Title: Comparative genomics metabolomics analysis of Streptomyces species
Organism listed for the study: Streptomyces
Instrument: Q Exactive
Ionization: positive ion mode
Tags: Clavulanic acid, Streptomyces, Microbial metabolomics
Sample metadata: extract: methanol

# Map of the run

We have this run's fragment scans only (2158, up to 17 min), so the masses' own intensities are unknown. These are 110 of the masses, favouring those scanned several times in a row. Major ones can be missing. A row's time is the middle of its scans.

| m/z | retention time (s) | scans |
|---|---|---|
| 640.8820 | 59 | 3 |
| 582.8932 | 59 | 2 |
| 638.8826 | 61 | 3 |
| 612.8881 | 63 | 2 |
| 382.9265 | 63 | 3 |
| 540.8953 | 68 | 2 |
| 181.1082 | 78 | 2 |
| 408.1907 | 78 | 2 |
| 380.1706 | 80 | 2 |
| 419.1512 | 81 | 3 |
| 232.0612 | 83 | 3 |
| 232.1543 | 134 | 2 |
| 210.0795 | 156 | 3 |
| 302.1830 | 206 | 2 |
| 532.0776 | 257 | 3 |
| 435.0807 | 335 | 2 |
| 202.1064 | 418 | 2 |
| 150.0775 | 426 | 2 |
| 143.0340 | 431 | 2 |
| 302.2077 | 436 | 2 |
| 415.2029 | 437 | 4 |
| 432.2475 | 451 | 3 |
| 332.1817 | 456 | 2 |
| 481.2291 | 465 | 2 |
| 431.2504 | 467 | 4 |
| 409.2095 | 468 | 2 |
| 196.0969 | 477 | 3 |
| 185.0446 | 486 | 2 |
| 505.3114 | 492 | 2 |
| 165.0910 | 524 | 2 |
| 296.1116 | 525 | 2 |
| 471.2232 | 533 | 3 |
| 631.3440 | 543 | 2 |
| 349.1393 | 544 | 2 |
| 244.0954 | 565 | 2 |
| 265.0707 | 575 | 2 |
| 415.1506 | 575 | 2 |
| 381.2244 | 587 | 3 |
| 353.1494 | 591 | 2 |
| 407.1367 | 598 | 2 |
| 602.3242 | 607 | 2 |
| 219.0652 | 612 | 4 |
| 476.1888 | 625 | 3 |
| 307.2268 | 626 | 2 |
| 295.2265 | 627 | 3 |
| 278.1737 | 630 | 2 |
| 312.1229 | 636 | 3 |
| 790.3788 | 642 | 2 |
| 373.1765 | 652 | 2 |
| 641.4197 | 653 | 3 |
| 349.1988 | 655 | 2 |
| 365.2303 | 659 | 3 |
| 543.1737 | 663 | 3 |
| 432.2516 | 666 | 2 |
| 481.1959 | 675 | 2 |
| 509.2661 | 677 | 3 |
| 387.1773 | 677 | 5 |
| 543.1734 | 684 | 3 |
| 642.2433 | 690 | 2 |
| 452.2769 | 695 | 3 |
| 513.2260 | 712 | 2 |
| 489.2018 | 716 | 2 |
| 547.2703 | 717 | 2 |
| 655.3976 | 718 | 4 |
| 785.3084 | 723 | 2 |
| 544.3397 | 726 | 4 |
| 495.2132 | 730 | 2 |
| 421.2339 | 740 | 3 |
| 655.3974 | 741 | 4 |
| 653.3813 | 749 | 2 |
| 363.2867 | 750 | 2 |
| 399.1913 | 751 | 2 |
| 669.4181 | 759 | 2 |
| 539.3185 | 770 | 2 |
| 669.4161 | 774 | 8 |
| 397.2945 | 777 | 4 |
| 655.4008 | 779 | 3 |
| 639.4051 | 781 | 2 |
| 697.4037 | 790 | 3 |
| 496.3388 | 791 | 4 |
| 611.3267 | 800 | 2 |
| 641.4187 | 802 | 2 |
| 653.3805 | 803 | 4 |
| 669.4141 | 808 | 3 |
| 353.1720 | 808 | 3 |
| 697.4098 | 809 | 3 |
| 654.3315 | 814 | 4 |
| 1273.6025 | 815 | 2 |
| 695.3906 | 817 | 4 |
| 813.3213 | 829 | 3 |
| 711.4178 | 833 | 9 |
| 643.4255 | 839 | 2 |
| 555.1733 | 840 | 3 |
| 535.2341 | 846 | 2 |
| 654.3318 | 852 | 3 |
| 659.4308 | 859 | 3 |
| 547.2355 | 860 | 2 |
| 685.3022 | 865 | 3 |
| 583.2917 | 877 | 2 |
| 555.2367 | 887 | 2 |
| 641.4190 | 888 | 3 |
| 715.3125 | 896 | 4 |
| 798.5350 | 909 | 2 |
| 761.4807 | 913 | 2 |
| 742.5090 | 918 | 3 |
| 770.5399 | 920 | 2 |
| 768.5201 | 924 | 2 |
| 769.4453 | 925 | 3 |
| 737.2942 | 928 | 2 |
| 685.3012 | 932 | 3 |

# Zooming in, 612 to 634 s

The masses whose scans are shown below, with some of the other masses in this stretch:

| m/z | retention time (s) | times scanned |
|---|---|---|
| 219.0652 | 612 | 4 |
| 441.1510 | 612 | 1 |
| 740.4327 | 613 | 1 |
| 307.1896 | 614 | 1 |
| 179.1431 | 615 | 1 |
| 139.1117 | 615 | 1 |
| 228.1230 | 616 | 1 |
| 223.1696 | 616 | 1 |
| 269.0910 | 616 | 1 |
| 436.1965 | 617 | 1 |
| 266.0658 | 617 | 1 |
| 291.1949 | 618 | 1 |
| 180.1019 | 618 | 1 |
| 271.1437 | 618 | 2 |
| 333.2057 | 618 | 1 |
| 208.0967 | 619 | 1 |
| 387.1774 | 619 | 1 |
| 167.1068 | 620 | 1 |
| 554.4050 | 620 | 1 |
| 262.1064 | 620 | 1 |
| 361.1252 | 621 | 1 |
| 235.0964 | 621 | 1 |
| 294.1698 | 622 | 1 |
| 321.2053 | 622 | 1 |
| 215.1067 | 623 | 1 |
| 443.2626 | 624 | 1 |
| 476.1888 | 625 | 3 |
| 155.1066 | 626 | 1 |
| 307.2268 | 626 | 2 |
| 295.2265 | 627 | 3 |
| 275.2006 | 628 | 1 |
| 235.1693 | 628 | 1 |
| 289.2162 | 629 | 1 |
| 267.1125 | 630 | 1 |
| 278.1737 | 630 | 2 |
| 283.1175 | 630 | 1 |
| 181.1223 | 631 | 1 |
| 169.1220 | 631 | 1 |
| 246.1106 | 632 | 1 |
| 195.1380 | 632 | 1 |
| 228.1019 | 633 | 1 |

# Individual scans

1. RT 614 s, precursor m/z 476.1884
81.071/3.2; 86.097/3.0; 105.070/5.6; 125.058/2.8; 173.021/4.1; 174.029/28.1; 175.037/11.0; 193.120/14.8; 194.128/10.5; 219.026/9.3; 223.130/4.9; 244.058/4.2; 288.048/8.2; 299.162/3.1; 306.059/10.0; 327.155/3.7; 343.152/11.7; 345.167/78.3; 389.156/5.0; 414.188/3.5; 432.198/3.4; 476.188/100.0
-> Likely formula C22H31NO9 ([M+Na]+, ion C22H31NNaO9+).
Assigned peaks: 81.071 C6H9+; 105.070 C8H9+; 173.021 C8H6NaO3+; 174.029 C8H7NaO3+•; 175.037 C8H8NaO3+; 193.120 C10H18NaO2+; 219.026 C9H8NaO5+; 223.130 C11H20NaO3+; 244.058 C11H11NNaO4+; 288.048 C12H11NNaO6+ loss of C10H20O3; 299.162 C17H24NaO3+ loss of C5H7NO6; 306.059 C12H13NNaO7+ loss of C10H18O2; 343.152 C18H24NaO5+ loss of C4H7NO4; 345.167 C18H26NaO5+ loss of C4H5NO4; 476.188 C22H31NNaO9+ (precursor)

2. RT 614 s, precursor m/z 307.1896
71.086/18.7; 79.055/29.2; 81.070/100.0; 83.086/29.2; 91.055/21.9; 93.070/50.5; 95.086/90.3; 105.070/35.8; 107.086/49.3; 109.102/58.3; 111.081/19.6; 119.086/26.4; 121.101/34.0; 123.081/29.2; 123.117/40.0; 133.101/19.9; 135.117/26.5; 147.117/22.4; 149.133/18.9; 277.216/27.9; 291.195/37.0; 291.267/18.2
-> The ion is C18H27O4+.
Assigned peaks: 71.086 C5H11+; 79.055 C6H7+; 81.070 C6H9+; 83.086 C6H11+; 91.055 C7H7+; 93.070 C7H9+; 95.086 C7H11+; 105.070 C8H9+; 107.086 C8H11+; 109.102 C8H13+ loss of C10H14O4; 111.081 C7H11O+ loss of C11H16O3; 119.086 C9H11+ loss of C9H16O4; 121.101 C9H13+ loss of C9H14O4; 123.081 C8H11O+ loss of C10H16O3; 123.117 C9H15+ loss of C9H12O4; 133.101 C10H13+ loss of C8H14O4; 135.117 C10H15+ loss of C8H12O4; 147.117 C11H15+ loss of C7H12O4; 149.133 C11H17+ loss of C7H10O4

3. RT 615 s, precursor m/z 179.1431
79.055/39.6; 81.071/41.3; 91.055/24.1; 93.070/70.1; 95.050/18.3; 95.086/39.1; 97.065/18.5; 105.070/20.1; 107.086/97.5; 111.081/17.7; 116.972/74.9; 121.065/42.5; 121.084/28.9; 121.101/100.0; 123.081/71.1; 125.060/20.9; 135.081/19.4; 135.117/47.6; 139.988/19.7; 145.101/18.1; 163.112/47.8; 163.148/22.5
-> The ion is C12H19O+.
Assigned peaks: 79.055 C6H7+ loss of C6H12O; 81.071 C6H9+ loss of C6H10O; 91.055 C7H7+ loss of C5H12O; 93.070 C7H9+ loss of C5H10O; 95.050 C6H7O+ loss of C6H12; 95.086 C7H11+ loss of C5H8O; 97.065 C6H9O+ loss of C6H10; 105.070 C8H9+ loss of C4H10O; 107.086 C8H11+ loss of C4H8O; 111.081 C7H11O+ loss of C5H8; 121.065 C8H9O+ loss of C4H10; 121.101 C9H13+ loss of C3H6O; 123.081 C8H11O+ loss of C4H8; 135.081 C9H11O+ loss of C3H8; 135.117 C10H15+ loss of C2H4O; 145.101 C11H13+; 163.112 C11H15O+ loss of CH4

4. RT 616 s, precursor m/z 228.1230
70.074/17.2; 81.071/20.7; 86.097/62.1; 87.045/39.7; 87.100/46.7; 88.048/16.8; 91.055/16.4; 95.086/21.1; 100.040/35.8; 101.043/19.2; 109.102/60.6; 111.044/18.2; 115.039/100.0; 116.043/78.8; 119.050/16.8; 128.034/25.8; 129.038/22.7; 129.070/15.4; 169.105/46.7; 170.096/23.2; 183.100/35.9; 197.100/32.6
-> The ion is C11H18NO4+.
Assigned peaks: 81.071 C6H9+ loss of C5H9NO4; 86.097 C5H12N+ loss of C6H6O4; 87.045 C4H7O2+ loss of C7H11NO2; 91.055 C7H7+ loss of C4H11NO4; 95.086 C7H11+ loss of C4H7NO4; 100.040 C4H6NO2+ loss of C7H12O2; 109.102 C8H13+ loss of C3H5NO4; 111.044 C6H7O2+ loss of C5H11NO2; 115.039 C5H7O3+ loss of C6H11NO; 119.050 C8H7O+; 128.034 C5H6NO3+ loss of C6H12O; 129.070 C10H9+

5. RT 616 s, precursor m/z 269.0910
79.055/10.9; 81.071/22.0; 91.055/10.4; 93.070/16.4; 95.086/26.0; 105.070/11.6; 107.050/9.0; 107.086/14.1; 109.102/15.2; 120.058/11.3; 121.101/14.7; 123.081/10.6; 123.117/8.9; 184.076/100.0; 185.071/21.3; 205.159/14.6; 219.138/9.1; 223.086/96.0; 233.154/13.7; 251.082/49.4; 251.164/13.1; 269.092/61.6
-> Mass differences fit H2O to 251.082, CH2O2 to 223.086. Small ions: 123.081 C8H11O+, 121.101 C9H13+, 107.086 C8H11+, 107.050 C7H7O+, 105.070 C8H9+, 95.086 C7H11+, 93.070 C7H9+, 91.055 C7H7+, 81.071 C6H9+, 79.055 C6H7+. No formula scored well. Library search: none.

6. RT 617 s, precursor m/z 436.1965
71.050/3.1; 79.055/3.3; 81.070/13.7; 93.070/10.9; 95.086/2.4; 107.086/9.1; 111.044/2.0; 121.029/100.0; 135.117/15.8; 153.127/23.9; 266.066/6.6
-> The ion is C22H30NO8+. Likely class: Carboxylic acids and derivatives.
Assigned peaks: 81.070 C6H9+; 93.070 C7H9+; 107.086 C8H11+; 121.029 C7H5O2+; 135.117 C10H15+; 153.127 C10H17O+; 266.066 C12H12NO6+ loss of C10H18O2

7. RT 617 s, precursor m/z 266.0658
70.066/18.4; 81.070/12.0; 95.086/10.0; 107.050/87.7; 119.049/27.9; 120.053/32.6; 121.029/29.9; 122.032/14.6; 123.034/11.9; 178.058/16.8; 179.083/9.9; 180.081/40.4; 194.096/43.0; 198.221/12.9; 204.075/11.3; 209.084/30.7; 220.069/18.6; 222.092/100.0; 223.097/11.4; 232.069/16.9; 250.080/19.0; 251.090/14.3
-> Small ions: 107.050 C7H7O+, 81.070 C6H9+. No formula scored well. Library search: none.

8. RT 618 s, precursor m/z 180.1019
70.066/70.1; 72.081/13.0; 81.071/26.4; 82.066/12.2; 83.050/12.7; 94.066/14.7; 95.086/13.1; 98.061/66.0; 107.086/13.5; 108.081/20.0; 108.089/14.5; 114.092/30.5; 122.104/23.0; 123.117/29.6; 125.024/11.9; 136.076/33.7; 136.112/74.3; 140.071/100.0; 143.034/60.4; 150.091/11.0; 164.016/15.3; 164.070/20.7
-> The ion is C10H14NO2+.
Assigned peaks: 70.066 C4H8N+ loss of C6H6O2; 72.081 C4H10N+ loss of C6H4O2; 81.071 C6H9+ loss of C4H5NO2; 82.066 C5H8N+ loss of C5H6O2; 83.050 C5H7O+ loss of C5H7NO; 94.066 C6H8N+ loss of C4H6O2; 95.086 C7H11+ loss of C3H3NO2; 98.061 C5H8NO+ loss of C5H6O; 107.086 C8H11+ loss of C2H3NO2; 108.081 C7H10N+ loss of C3H4O2; 114.092 C6H12NO+ loss of C4H2O; 136.076 C8H10NO+ loss of C2H4O; 136.112 C9H14N+ loss of CO2; 140.071 C7H10NO2+ loss of C3H4

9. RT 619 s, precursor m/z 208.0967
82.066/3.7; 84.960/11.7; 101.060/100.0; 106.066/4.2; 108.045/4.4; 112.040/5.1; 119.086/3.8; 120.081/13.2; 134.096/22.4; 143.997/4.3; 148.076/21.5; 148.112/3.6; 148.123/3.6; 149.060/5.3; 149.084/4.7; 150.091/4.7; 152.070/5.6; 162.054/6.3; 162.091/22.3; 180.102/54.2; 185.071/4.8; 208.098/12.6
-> The ion is C11H14NO3+.
Assigned peaks: 101.060 C5H9O2+ loss of C6H5NO; 106.066 C7H8N+ loss of C4H6O3; 108.045 C6H6NO+ loss of C5H8O2; 112.040 C5H6NO2+ loss of C6H8O; 120.081 C8H10N+ loss of C3H4O3; 134.096 C9H12N+ loss of C2H2O3; 148.076 C9H10NO+ loss of C2H4O2; 149.060 C9H9O2+ loss of C2H5NO; 152.070 C8H10NO2+ loss of C3H4O; 162.091 C10H12NO+ loss of CH2O2; 180.102 C10H14NO2+ loss of CO; 208.098 C11H14NO3+ (precursor)

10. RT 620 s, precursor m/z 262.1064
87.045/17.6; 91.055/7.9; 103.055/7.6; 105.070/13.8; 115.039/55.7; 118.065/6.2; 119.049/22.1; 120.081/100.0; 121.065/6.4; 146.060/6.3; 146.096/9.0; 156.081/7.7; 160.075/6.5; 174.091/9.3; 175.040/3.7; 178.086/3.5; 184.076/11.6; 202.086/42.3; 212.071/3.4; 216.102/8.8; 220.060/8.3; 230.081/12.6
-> The ion is C14H16NO4+.
Assigned peaks: 87.045 C4H7O2+ loss of C10H9NO2; 91.055 C7H7+ loss of C7H9NO4; 103.055 C8H7+ loss of C6H9NO4; 105.070 C8H9+ loss of C6H7NO4; 115.039 C5H7O3+ loss of C9H9NO; 118.065 C8H8N+ loss of C6H8O4; 119.049 C8H7O+ loss of C6H9NO3; 120.081 C8H10N+ loss of C6H6O4; 121.065 C8H9O+ loss of C6H7NO3; 146.060 C9H8NO+ loss of C5H8O3; 146.096 C10H12N+ loss of C4H4O4; 156.081 C11H10N+ loss of C3H6O4; 160.075 C10H10NO+ loss of C4H6O3; 174.091 C11H12NO+ loss of C3H4O3; 184.076 C12H10NO+ loss of C2H6O3; 202.086 C12H12NO2+ loss of C2H4O2; 216.102 C13H14NO2+ loss of CH2O2; 230.081 C13H12NO3+ loss of CH4O

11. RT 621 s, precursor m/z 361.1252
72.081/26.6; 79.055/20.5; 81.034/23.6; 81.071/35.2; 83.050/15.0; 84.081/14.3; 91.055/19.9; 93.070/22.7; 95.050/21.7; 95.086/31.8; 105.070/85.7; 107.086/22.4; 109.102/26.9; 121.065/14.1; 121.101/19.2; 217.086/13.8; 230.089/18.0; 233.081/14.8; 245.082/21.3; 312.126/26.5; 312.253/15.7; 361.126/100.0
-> Small ions: 121.101 C9H13+, 121.065 C8H9O+, 109.102 C8H13+, 107.086 C8H11+, 105.070 C8H9+, 95.086 C7H11+, 95.050 C6H7O+, 93.070 C7H9+, 91.055 C7H7+, 84.081 C5H10N+, 83.050 C5H7O+, 81.071 C6H9+, 81.034 C5H5O+, 79.055 C6H7+. Possible markers: 91.055 (benzyl or tropylium), 84.081 (lysine or pipecolate immonium). No formula scored well. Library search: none.

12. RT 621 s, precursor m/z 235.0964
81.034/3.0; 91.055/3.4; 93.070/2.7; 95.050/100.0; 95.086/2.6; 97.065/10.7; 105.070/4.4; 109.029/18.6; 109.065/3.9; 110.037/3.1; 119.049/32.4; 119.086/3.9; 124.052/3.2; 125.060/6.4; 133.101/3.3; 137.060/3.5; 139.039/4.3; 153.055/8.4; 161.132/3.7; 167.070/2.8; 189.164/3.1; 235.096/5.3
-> The ion is C13H15O4+.
Assigned peaks: 95.050 C6H7O+ loss of C7H8O3; 97.065 C6H9O+ loss of C7H6O3; 105.070 C8H9+ loss of C5H6O4; 109.029 C6H5O2+ loss of C7H10O2; 119.049 C8H7O+ loss of C5H8O3; 125.060 C7H9O2+ loss of C6H6O2; 139.039 C7H7O3+ loss of C6H8O; 153.055 C8H9O3+ loss of C5H6O; 235.096 C13H15O4+ (precursor)

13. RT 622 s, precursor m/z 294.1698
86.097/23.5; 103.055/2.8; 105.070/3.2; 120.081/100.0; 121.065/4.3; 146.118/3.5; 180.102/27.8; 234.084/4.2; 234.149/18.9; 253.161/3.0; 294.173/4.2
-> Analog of 3-hydroxypentanoyl phenylalanine (CCC(O)CC(=O)NC(Cc1ccccc1)C(=O)O); mass difference +28.0313, +C2H4. Ion C16H24NO4+, neutral C16H23NO4. The link is tentative.
Assigned peaks: 103.055 C8H7+ loss of C8H17NO4; 120.081 C8H10N+ loss of C8H14O4; 121.065 C8H9O+ loss of C8H15NO3; 180.102 C10H14NO2+ loss of C6H10O2; 234.149 C14H20NO2+ loss of C2H4O2; 294.173 C16H24NO4+ (precursor)

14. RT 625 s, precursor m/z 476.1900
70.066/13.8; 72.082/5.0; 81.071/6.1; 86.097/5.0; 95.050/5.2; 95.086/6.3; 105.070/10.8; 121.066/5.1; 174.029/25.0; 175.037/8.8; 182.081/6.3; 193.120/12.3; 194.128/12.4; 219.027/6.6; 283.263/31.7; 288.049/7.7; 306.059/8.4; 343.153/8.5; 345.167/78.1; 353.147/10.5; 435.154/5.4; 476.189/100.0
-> Likely formula C22H31NO9 ([M+Na]+, ion C22H31NNaO9+).
Assigned peaks: 70.066 C4H8N+; 72.082 C4H10N+; 81.071 C6H9+; 86.097 C5H12N+; 95.050 C6H7O+; 95.086 C7H11+; 105.070 C8H9+; 121.066 C8H9O+; 174.029 C8H7NaO3+•; 175.037 C8H8NaO3+; 182.081 C9H12NO3+; 193.120 C10H18NaO2+; 219.027 C9H8NaO5+; 288.049 C12H11NNaO6+ loss of C10H20O3; 306.059 C12H13NNaO7+ loss of C10H18O2; 343.153 C18H24NaO5+ loss of C4H7NO4; 345.167 C18H26NaO5+ loss of C4H5NO4; 353.147 C17H23NO7+•; 476.189 C22H31NNaO9+ (precursor)

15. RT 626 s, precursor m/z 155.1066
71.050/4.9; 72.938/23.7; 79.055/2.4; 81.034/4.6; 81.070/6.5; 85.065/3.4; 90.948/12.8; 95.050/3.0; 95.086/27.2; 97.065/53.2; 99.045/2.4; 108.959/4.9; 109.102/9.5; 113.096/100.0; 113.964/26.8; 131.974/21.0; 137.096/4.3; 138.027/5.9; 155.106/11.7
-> The ion is C9H15O2+.
Assigned peaks: 71.050 C4H7O+ loss of C5H8O; 81.034 C5H5O+ loss of C4H10O; 81.070 C6H9+ loss of C3H6O2; 95.086 C7H11+ loss of C2H4O2; 97.065 C6H9O+ loss of C3H6O; 109.102 C8H13+ loss of CH2O2; 113.096 C7H13O+ loss of C2H2O; 137.096 C9H13O+ loss of H2O; 155.106 C9H15O2+ (precursor)

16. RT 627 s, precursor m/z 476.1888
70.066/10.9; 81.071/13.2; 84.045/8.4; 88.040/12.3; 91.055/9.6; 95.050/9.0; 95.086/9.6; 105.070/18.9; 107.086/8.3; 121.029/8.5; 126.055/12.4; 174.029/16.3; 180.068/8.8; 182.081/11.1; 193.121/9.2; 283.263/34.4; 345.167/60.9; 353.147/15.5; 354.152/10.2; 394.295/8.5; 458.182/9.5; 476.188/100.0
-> Likely formula C22H31NO9 ([M+Na]+, ion C22H31NNaO9+).
Assigned peaks: 70.066 C4H8N+; 81.071 C6H9+; 84.045 C4H6NO+; 88.040 C3H6NO2+; 91.055 C7H7+; 95.050 C6H7O+; 95.086 C7H11+; 105.070 C8H9+; 107.086 C8H11+; 121.029 C7H5O2+; 126.055 C6H8NO2+; 174.029 C8H7NaO3+•; 182.081 C9H12NO3+; 193.121 C10H18NaO2+; 345.167 C18H26NaO5+ loss of C4H5NO4; 353.147 C17H23NO7+•; 354.152 C15H25NNaO7+ loss of C7H6O2; 476.188 C22H31NNaO9+ (precursor)

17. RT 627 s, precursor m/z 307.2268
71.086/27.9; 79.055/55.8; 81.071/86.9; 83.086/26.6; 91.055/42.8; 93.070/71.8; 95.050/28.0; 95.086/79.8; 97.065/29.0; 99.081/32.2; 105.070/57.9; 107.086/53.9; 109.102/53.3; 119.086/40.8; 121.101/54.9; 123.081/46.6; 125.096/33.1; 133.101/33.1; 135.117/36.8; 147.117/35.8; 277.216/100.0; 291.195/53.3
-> A weak lead: MG 16:3, C19H32O4, [M+H-H2O]+.
Assigned peaks: 71.086 C5H11+; 79.055 C6H7+; 81.071 C6H9+; 83.086 C6H11+; 91.055 C7H7+; 93.070 C7H9+; 95.050 C6H7O+; 95.086 C7H11+; 97.065 C6H9O+; 99.081 C6H11O+; 105.070 C8H9+; 107.086 C8H11+; 109.102 C8H13+ loss of C11H18O3; 119.086 C9H11+ loss of C10H20O3; 121.101 C9H13+ loss of C10H18O3; 123.081 C8H11O+ loss of C11H20O2; 125.096 C8H13O+ loss of C11H18O2; 133.101 C10H13+ loss of C9H18O3; 135.117 C10H15+ loss of C9H16O3; 147.117 C11H15+ loss of C8H16O3; 277.216 C18H29O2+ loss of CH2O; 291.195 C18H27O3+ loss of CH4

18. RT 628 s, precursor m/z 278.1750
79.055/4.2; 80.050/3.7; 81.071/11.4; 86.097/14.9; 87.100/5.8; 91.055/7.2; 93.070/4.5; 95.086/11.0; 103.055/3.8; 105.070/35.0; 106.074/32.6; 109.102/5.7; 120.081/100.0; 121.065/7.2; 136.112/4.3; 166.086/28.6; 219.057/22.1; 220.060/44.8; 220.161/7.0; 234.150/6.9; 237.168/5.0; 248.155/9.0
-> Likely formula C16H23NO3 ([M+H]+, ion C16H24NO3+).
Candidates for C16H23NO3 [M+H]+, with the chance of each: 0.19 Phe-C7:0, CCCCCCC(=O)NC(Cc1ccccc1)C(=O)O; 0.81 something else
Assigned peaks: 79.055 C6H7+ loss of C10H17NO3; 81.071 C6H9+ loss of C10H15NO3; 86.097 C5H12N+ loss of C11H12O3; 91.055 C7H7+ loss of C9H17NO3; 93.070 C7H9+ loss of C9H15NO3; 95.086 C7H11+ loss of C9H13NO3; 105.070 C8H9+ loss of C8H15NO3; 109.102 C8H13+ loss of C8H11NO3; 120.081 C8H10N+ loss of C8H14O3; 121.065 C8H9O+ loss of C8H15NO2; 136.112 C9H14N+ loss of C7H10O3; 166.086 C9H12NO2+ loss of C7H12O; 234.150 C14H20NO2+ loss of C2H4O

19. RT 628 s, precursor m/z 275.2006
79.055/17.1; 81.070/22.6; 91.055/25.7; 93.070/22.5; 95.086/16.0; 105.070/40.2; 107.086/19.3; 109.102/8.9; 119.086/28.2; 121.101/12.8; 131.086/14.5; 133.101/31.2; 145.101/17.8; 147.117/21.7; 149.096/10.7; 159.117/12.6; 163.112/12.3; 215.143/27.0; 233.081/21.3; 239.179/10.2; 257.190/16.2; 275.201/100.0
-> The ion is C18H27O2+. Likely class: Fatty Acyls.
Assigned peaks: 79.055 C6H7+ loss of C12H20O2; 81.070 C6H9+ loss of C12H18O2; 91.055 C7H7+ loss of C11H20O2; 93.070 C7H9+ loss of C11H18O2; 95.086 C7H11+ loss of C11H16O2; 105.070 C8H9+ loss of C10H18O2; 107.086 C8H11+ loss of C10H16O2; 109.102 C8H13+ loss of C10H14O2; 119.086 C9H11+ loss of C9H16O2; 121.101 C9H13+ loss of C9H14O2; 131.086 C10H11+ loss of C8H16O2; 133.101 C10H13+ loss of C8H14O2; 145.101 C11H13+ loss of C7H14O2; 147.117 C11H15+ loss of C7H12O2; 149.096 C10H13O+ loss of C8H14O; 159.117 C12H15+ loss of C6H12O2; 163.112 C11H15O+ loss of C7H12O; 215.143 C15H19O+ loss of C3H8O; 239.179 C18H23+ loss of 2 H2O; 257.190 C18H25O+ loss of H2O; 275.201 C18H27O2+ (precursor)

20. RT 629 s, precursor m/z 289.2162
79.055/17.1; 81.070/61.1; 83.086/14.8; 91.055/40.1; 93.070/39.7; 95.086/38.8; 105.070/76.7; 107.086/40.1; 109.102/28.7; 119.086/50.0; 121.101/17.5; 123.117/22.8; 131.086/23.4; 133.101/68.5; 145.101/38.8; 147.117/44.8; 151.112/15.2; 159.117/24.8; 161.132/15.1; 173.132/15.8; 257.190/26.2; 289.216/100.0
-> Elutes with scan 17, and the two masses fit one molecule, C19H32O4, as [M+H-H2O]+ there and [M+H-2H2O]+ here. The ion is then C19H29O2+.
Assigned peaks: 79.055 C6H7+; 81.070 C6H9+; 83.086 C6H11+; 91.055 C7H7+ loss of C12H22O2; 93.070 C7H9+ loss of C12H20O2; 95.086 C7H11+ loss of C12H18O2; 105.070 C8H9+ loss of C11H20O2; 107.086 C8H11+ loss of C11H18O2; 109.102 C8H13+ loss of C11H16O2; 119.086 C9H11+ loss of C10H18O2; 121.101 C9H13+ loss of C10H16O2; 123.117 C9H15+ loss of C10H14O2; 131.086 C10H11+ loss of C9H18O2; 133.101 C10H13+ loss of C9H16O2; 145.101 C11H13+ loss of C8H16O2; 147.117 C11H15+ loss of C8H14O2; 151.112 C10H15O+ loss of C9H14O; 159.117 C12H15+ loss of C7H14O2; 161.132 C12H17+ loss of C7H12O2; 173.132 C13H17+ loss of C6H12O2; 257.190 C18H25O+ loss of CH4O; 289.216 C19H29O2+ (precursor)

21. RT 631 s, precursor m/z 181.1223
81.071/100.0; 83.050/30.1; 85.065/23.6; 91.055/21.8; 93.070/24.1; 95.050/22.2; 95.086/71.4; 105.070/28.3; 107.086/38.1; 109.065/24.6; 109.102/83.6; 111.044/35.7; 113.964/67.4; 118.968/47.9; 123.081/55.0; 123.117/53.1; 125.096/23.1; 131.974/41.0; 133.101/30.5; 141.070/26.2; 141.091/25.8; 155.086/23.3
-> The ion is C11H17O2+.
Assigned peaks: 81.071 C6H9+ loss of C5H8O2; 83.050 C5H7O+ loss of C6H10O; 85.065 C5H9O+ loss of C6H8O; 91.055 C7H7+ loss of C4H10O2; 93.070 C7H9+ loss of C4H8O2; 95.050 C6H7O+ loss of C5H10O; 95.086 C7H11+ loss of C4H6O2; 105.070 C8H9+ loss of C3H8O2; 107.086 C8H11+ loss of C3H6O2; 109.065 C7H9O+ loss of C4H8O; 109.102 C8H13+ loss of C3H4O2; 111.044 C6H7O2+ loss of C5H10; 123.081 C8H11O+ loss of C3H6O; 123.117 C9H15+ loss of C2H2O2; 125.096 C8H13O+ loss of C3H4O; 133.101 C10H13+ loss of CH4O2; 141.091 C8H13O2+ loss of C3H4

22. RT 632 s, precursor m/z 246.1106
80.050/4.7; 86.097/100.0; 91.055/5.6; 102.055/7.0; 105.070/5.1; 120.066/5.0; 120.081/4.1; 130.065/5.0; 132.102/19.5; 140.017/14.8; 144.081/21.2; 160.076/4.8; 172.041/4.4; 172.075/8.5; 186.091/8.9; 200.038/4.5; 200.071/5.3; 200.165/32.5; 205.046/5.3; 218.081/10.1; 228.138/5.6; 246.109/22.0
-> Small ions: 144.081 C10H10N+, 132.102 C6H14NO2+, 130.065 C9H8N+, 120.066 C4H10NO3+, 105.070 C8H9+, 102.055 C4H8NO2+, 91.055 C7H7+, 86.097 C5H12N+. Possible markers: 86.097 (leucine or isoleucine immonium). No formula scored well. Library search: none.

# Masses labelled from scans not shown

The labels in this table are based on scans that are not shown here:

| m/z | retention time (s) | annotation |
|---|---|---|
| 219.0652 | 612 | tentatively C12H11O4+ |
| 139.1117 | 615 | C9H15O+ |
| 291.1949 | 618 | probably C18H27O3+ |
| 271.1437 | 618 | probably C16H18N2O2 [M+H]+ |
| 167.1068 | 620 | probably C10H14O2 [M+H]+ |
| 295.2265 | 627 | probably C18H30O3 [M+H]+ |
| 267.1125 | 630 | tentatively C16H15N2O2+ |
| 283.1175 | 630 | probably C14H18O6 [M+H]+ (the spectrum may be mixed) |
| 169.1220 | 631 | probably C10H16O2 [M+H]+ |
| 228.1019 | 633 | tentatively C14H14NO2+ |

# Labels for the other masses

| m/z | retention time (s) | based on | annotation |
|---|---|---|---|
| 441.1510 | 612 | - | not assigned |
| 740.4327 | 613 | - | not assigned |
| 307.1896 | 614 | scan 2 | C18H27O4+ |
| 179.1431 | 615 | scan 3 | C12H19O+ |
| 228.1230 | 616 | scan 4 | C11H18NO4+ |
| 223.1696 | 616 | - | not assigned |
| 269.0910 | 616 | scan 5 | not assigned |
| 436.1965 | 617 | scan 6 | C22H30NO8+ |
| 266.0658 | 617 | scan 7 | not assigned |
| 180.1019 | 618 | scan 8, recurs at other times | C10H14NO2+ (perhaps background, or a peak's tail) |
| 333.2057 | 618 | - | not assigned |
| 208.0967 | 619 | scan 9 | C11H14NO3+ |
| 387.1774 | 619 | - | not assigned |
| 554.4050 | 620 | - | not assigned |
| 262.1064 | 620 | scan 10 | C14H16NO4+ |
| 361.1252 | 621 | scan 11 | not assigned |
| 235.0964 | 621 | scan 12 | C13H15O4+ |
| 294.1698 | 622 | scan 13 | C16H24NO4+ |
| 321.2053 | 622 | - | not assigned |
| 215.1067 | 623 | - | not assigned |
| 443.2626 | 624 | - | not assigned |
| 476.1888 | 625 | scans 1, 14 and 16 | probably C22H31NO9 [M+Na]+ |
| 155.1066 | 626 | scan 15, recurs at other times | C9H15O2+ (perhaps background, or a peak's tail) |
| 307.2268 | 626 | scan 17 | tentatively MG 16:3, C19H32O4 [M+H-H2O]+ |
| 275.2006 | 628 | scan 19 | C18H27O2+ |
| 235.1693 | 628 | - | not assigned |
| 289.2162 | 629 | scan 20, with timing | probably [M+H-2H2O]+ of the molecule that gives 307.2268 (tentatively MG 16:3) |
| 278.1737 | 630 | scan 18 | probably C16H23NO3 [M+H]+ |
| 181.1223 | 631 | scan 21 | C11H17O2+ |
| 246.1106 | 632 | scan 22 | not assigned |
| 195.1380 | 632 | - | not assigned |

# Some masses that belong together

- At 626 s, 2 masses probably come from one molecule, tentatively MG 16:3 (C19H32O4): 307.2268 [M+H-H2O]+ and 289.2162 [M+H-2H2O]+.